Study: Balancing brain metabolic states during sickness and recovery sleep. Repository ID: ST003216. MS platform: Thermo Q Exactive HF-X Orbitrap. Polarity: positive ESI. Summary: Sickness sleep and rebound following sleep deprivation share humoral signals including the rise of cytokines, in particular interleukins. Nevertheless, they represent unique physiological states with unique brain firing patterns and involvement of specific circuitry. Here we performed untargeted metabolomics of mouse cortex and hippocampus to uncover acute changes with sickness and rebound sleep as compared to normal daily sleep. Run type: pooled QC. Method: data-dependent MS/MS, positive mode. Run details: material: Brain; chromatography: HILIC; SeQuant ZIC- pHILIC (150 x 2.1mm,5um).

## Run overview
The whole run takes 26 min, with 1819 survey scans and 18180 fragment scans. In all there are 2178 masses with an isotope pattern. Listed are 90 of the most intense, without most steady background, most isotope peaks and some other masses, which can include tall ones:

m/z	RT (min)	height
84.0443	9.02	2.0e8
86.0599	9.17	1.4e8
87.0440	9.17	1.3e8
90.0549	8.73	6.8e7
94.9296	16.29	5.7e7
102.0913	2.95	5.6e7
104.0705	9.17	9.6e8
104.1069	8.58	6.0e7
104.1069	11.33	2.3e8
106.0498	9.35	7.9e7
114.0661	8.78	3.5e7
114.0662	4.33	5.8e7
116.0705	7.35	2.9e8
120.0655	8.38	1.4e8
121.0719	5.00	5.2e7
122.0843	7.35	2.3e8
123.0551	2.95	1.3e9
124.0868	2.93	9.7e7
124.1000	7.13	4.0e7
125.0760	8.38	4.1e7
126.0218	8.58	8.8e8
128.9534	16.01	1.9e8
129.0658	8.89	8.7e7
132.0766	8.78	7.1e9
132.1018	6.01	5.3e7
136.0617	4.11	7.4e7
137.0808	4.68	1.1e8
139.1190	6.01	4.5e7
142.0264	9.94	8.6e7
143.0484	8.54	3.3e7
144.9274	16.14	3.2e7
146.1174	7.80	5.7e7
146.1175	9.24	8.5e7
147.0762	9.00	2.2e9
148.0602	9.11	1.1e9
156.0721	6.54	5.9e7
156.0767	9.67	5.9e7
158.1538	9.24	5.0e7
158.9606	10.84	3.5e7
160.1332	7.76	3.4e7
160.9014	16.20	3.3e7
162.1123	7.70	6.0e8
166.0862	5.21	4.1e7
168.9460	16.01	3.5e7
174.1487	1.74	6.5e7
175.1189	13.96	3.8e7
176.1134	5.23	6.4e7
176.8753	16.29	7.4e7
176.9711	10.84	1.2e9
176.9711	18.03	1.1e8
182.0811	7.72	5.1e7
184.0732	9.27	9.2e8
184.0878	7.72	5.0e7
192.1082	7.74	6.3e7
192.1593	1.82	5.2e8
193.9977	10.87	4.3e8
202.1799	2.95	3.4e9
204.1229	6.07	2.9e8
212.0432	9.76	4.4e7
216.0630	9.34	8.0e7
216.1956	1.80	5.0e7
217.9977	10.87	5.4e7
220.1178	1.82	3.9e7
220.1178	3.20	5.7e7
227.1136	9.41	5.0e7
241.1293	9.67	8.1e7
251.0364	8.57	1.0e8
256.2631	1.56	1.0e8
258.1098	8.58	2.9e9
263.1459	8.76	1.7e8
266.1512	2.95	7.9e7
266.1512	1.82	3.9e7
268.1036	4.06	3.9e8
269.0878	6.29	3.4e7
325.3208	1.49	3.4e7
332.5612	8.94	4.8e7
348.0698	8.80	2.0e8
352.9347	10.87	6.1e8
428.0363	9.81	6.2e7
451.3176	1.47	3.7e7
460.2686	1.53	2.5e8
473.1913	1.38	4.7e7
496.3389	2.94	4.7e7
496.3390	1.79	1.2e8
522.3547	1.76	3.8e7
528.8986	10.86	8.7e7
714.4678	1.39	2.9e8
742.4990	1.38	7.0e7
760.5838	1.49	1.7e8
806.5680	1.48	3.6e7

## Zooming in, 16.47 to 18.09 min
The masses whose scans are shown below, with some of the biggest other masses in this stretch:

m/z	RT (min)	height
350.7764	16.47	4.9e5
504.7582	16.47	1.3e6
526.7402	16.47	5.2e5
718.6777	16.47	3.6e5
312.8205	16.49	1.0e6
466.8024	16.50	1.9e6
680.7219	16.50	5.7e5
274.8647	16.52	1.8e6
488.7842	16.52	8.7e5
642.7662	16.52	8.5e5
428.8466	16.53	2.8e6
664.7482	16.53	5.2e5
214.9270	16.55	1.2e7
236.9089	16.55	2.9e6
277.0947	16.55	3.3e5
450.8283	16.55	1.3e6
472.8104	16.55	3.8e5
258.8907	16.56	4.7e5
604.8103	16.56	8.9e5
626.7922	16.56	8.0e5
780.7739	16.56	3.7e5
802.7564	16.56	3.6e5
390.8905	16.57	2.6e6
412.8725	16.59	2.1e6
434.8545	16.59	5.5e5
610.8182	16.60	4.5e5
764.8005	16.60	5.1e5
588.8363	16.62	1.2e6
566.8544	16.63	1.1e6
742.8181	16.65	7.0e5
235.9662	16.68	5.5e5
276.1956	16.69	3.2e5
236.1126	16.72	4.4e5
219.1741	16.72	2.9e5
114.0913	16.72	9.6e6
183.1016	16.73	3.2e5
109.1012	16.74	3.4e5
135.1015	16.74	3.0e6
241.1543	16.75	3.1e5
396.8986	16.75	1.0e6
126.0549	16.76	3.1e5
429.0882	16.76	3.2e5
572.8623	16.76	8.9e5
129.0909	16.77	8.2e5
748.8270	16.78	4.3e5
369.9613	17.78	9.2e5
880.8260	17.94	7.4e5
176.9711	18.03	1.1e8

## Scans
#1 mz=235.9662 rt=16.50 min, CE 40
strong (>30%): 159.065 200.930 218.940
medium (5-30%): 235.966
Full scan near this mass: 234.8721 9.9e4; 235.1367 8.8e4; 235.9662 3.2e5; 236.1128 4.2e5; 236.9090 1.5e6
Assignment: Likely inorganic or metal-containing ion. Confidence 0.80. The spectrum may be mixed.

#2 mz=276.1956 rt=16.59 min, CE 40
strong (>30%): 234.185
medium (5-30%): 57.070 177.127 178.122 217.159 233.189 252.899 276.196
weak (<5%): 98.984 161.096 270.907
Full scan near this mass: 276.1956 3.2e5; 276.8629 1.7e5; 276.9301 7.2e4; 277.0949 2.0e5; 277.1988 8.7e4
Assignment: Composition C17H26NO2+; not identified further. Confidence 0.93.
Annotated peaks:
  m/z 57.070 C4H9+
  m/z 161.096 C11H13O+
  m/z 177.127 C12H17O+ (loss of C5H9NO)
  m/z 178.122 C11H16NO+ (loss of C6H10O)
  m/z 217.159 C15H21O+ (loss of C2H5NO)
  m/z 233.189 C16H25O+ (loss of HNCO)
  m/z 234.185 C15H24NO+ (loss of C2H2O)
  m/z 276.196 precursor

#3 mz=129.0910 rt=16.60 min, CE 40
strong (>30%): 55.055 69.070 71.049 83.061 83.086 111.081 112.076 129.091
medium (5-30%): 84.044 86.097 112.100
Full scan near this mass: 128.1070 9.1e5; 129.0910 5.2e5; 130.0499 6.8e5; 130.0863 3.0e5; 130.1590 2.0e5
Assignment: Putatively 5-propyloxolan-2-one (C7H12O2, [M+H]+): CCCC1CCC(=O)O1. Compound class: Organoheterocyclic compounds > Lactones.
Annotated peaks:
  m/z 55.055 C4H7+ (loss of C3H6O2)
  m/z 69.070 C5H9+ (loss of C2H4O2)
  m/z 71.049 C4H7O+ (loss of C3H6O)
  m/z 83.086 C6H11+ (loss of CH2O2)
  m/z 111.081 C7H11O+ (loss of H2O)
  m/z 129.091 precursor

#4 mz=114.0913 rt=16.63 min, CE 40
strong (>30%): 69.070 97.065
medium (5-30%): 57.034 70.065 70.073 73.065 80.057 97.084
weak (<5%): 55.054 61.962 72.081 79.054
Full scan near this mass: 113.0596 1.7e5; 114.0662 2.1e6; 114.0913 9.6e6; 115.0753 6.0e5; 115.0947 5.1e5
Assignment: Composition C6H12NO+; not identified further. Confidence 1.00.
Annotated peaks:
  m/z 55.054 C4H7+ (loss of C2H5NO)
  m/z 57.034 C3H5O+ (loss of C3H7N)
  m/z 69.070 C5H9+ (loss of CH3NO)
  m/z 70.065 C4H8N+ (loss of C2H4O)
  m/z 72.081 C4H10N+ (loss of C2H2O)
  m/z 73.065 C4H9O+ (loss of C2H3N)
  m/z 79.054 C6H7+ (loss of H2O + NH3)
  m/z 97.065 C6H9O+ (loss of NH3)

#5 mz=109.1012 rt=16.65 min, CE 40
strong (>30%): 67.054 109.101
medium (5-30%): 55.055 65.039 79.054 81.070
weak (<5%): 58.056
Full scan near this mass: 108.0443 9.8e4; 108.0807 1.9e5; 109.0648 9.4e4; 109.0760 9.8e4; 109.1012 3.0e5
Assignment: Composition C8H13+; not identified further. Confidence 1.00.
Annotated peaks:
  m/z 55.055 C4H7+ (loss of C4H6)
  m/z 65.039 C5H5+ (loss of C3H8)
  m/z 67.054 C5H7+ (loss of C3H6)
  m/z 79.054 C6H7+ (loss of C2H6)
  m/z 81.070 C6H9+ (loss of C2H4)
  m/z 109.101 precursor

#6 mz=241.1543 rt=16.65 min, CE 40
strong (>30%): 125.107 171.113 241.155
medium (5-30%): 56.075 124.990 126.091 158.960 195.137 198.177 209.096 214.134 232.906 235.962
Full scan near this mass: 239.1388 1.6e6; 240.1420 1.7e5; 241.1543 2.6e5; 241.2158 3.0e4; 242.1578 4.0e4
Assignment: Composition C12H21N2O3+; not identified further. Confidence 0.91.
Annotated peaks:
  m/z 125.107 C7H13N2+
  m/z 126.091 C7H12NO+
  m/z 171.113 C8H15N2O2+ (loss of C4H6O)
  m/z 241.155 precursor

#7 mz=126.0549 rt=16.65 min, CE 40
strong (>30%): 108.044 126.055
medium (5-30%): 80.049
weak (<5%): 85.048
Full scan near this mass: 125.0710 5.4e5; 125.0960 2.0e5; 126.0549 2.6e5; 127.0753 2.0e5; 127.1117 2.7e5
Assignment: Likely formula C6H7NO2 ([M+H]+, ion C6H8NO2+). Confidence 0.71.
Annotated peaks:
  m/z 80.049 C5H6N+ (loss of CH2O2)
  m/z 108.044 C6H6NO+ (loss of H2O)
  m/z 126.055 precursor

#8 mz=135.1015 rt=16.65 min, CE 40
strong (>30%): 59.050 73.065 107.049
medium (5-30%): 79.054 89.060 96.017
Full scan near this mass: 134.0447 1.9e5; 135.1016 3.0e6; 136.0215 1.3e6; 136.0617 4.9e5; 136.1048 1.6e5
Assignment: [M+H]+ of C6H14O3; a weak lead is 2-(2-Ethoxyethoxy)ethanol, CCOCCOCCO or something close to it. Confidence 0.52. Class: Organooxygen compounds.
Candidates for C6H14O3 [M+H]+, with the chance of each:
  0.45 2-(2-Ethoxyethoxy)ethanol, CCOCCOCCO
  0.55 something else
Annotated peaks:
  m/z 59.050 C3H7O+ (loss of C3H8O2)
  m/z 73.065 C4H9O+ (loss of C2H6O2)
  m/z 89.060 C4H9O2+ (loss of C2H6O)

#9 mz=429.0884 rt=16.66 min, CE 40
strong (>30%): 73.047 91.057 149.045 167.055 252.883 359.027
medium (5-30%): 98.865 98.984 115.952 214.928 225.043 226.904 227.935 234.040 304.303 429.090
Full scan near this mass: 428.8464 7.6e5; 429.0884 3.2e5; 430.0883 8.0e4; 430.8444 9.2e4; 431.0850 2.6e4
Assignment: Likely siloxane background ion. Confidence 0.95. The spectrum may be mixed.

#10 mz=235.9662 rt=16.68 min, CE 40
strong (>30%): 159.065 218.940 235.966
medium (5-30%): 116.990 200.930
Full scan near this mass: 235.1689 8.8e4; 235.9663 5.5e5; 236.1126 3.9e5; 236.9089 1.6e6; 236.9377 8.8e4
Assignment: Likely inorganic or metal-containing ion. Confidence 0.80.

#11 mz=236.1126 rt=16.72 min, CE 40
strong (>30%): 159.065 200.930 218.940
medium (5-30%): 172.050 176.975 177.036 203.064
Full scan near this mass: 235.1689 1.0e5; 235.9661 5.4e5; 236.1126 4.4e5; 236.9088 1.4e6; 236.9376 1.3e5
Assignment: Composition C9H18NO6+; not identified further. Much of the strong signal is not assigned to this ion. The spectrum may be mixed.

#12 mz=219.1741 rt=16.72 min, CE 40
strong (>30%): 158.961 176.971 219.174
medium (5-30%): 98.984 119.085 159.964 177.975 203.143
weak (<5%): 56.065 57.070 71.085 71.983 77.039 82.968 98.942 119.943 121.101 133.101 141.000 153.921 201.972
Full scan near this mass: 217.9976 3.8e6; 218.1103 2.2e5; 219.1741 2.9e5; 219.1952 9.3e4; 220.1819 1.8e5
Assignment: Best ion formula, uncertain: C15H23O+. Much of the strong signal is not assigned to this ion.

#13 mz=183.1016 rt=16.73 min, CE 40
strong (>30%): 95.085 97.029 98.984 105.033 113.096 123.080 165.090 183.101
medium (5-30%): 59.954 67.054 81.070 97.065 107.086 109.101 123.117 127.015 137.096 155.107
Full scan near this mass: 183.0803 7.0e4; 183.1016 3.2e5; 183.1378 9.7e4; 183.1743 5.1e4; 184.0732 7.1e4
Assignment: Likely formula C10H14O3 ([M+H]+, ion C10H15O3+). Confidence 0.77.
Annotated peaks:
  m/z 67.054 C5H7+
  m/z 81.070 C6H9+
  m/z 95.085 C7H11+ (loss of C3H4O3)
  m/z 97.029 C5H5O2+ (loss of C5H10O)
  m/z 97.065 C6H9O+ (loss of C4H6O2)
  m/z 105.033 C7H5O+
  m/z 107.086 C8H11+ (loss of C2H4O3)
  m/z 109.101 C8H13+ (loss of C2H2O3)
  m/z 113.096 C7H13O+ (loss of C3H2O2)
  m/z 123.080 C8H11O+ (loss of C2H4O2)
  m/z 137.096 C9H13O+ (loss of CH2O2)
  m/z 155.107 C9H15O2+ (loss of CO)
  m/z 165.090 C10H13O2+ (loss of H2O)
  m/z 183.101 precursor

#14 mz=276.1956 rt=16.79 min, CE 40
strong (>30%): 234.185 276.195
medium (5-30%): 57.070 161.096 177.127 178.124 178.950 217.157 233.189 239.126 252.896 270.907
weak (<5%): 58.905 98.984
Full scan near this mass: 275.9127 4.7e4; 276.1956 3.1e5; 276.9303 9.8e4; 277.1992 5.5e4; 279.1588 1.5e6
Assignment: Composition C17H26NO2+; not identified further. Confidence 0.93.
Candidates for C17H25NO2 [M+H]+, with the chance of each:
  0.10 CC(C)(C)c1cc(C2CC(=O)N2)cc(C(C)(C)C)c1O (in silico)
  0.03 3-(3,5-ditert-butyl-2-hydroxyphenyl)prop-2-enamide, CC(C)(C)c1cc(C=CC(N)=O)c(O)c(C(C)(C)C)c1
  0.87 something else
Annotated peaks:
  m/z 57.070 C4H9+
  m/z 161.096 C11H13O+
  m/z 177.127 C12H17O+ (loss of C5H9NO)
  m/z 233.189 C16H25O+ (loss of HNCO)
  m/z 234.185 C15H24NO+ (loss of C2H2O)
  m/z 276.195 precursor

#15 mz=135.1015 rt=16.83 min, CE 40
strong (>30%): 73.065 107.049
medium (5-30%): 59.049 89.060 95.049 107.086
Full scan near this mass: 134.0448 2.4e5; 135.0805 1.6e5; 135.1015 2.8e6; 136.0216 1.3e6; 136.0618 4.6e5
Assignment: Likely formula C6H14O3 ([M+H]+, ion C6H15O3+). A better scan would help confirm this. Confidence 0.73.
Annotated peaks:
  m/z 59.049 C3H7O+ (loss of C3H8O2)
  m/z 73.065 C4H9O+ (loss of C2H6O2)
  m/z 89.060 C4H9O2+ (loss of C2H6O)

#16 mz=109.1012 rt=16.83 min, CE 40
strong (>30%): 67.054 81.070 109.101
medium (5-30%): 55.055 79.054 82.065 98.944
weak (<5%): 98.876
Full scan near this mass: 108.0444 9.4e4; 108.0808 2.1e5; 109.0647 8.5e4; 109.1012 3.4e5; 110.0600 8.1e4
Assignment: Composition C8H13+; not identified further. Confidence 1.00.
Annotated peaks:
  m/z 55.055 C4H7+ (loss of C4H6)
  m/z 67.054 C5H7+ (loss of C3H6)
  m/z 79.054 C6H7+ (loss of C2H6)
  m/z 81.070 C6H9+ (loss of C2H4)
  m/z 109.101 precursor

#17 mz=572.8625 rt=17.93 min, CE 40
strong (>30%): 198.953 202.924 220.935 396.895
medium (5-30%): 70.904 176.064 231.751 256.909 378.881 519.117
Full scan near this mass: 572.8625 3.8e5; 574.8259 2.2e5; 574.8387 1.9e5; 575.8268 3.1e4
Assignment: Likely inorganic or metal-containing ion. Confidence 0.80.

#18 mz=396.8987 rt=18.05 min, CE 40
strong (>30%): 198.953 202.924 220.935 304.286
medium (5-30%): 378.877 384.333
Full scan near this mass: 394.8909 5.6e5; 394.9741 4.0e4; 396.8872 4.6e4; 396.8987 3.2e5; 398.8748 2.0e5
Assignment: Likely inorganic or metal-containing ion. Confidence 0.80.

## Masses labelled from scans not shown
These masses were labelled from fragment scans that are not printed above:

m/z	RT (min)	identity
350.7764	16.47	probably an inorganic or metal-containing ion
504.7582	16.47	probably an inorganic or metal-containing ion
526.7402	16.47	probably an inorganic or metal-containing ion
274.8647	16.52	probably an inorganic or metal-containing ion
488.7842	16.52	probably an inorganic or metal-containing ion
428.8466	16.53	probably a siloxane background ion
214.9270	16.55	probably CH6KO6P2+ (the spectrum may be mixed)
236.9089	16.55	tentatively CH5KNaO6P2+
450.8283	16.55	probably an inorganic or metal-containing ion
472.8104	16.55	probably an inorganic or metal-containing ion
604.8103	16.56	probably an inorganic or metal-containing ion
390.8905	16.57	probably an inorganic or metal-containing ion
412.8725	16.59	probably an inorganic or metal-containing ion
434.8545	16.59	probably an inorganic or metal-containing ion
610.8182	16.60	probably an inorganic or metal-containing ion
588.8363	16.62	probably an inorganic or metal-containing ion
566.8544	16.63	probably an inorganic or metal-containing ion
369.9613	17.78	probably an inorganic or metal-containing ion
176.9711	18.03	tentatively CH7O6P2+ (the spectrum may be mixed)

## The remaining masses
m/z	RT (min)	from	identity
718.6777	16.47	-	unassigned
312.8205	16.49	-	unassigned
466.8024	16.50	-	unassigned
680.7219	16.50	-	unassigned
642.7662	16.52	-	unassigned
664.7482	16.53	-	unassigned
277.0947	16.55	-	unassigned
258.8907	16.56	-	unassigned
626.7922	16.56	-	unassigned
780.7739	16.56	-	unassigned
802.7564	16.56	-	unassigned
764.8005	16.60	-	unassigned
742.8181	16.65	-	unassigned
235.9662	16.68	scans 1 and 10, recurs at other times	probably an inorganic or metal-containing ion (perhaps background, or a peak's tail)
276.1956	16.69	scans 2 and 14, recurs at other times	C17H26NO2+ (perhaps background, or a peak's tail)
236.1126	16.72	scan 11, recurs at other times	probably C9H18NO6+ (the spectrum may be mixed) (perhaps background, or a peak's tail)
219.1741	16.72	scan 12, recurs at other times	tentatively C15H23O+ (the spectrum may be mixed) (perhaps background, or a peak's tail)
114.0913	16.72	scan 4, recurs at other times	C6H12NO+ (perhaps background, or a peak's tail)
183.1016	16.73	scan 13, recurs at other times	probably C10H14O3 [M+H]+ (perhaps background, or a peak's tail)
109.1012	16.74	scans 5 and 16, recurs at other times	C8H13+ (perhaps background, or a peak's tail)
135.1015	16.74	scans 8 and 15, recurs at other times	tentatively 2-(2-Ethoxyethoxy)ethanol or an isomer, C6H14O3 [M+H]+, usually a lab contaminant (perhaps background, or a peak's tail)
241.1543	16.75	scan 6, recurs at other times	C12H21N2O3+ (perhaps background, or a peak's tail)
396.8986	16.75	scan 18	probably an inorganic or metal-containing ion
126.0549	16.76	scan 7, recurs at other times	probably C6H7NO2 [M+H]+ (perhaps background, or a peak's tail)
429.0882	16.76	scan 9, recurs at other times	probably a siloxane background ion (perhaps background, or a peak's tail)
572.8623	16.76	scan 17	probably an inorganic or metal-containing ion
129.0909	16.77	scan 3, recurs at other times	putatively 5-propyloxolan-2-one, C7H12O2 [M+H]+ (perhaps background, or a peak's tail)
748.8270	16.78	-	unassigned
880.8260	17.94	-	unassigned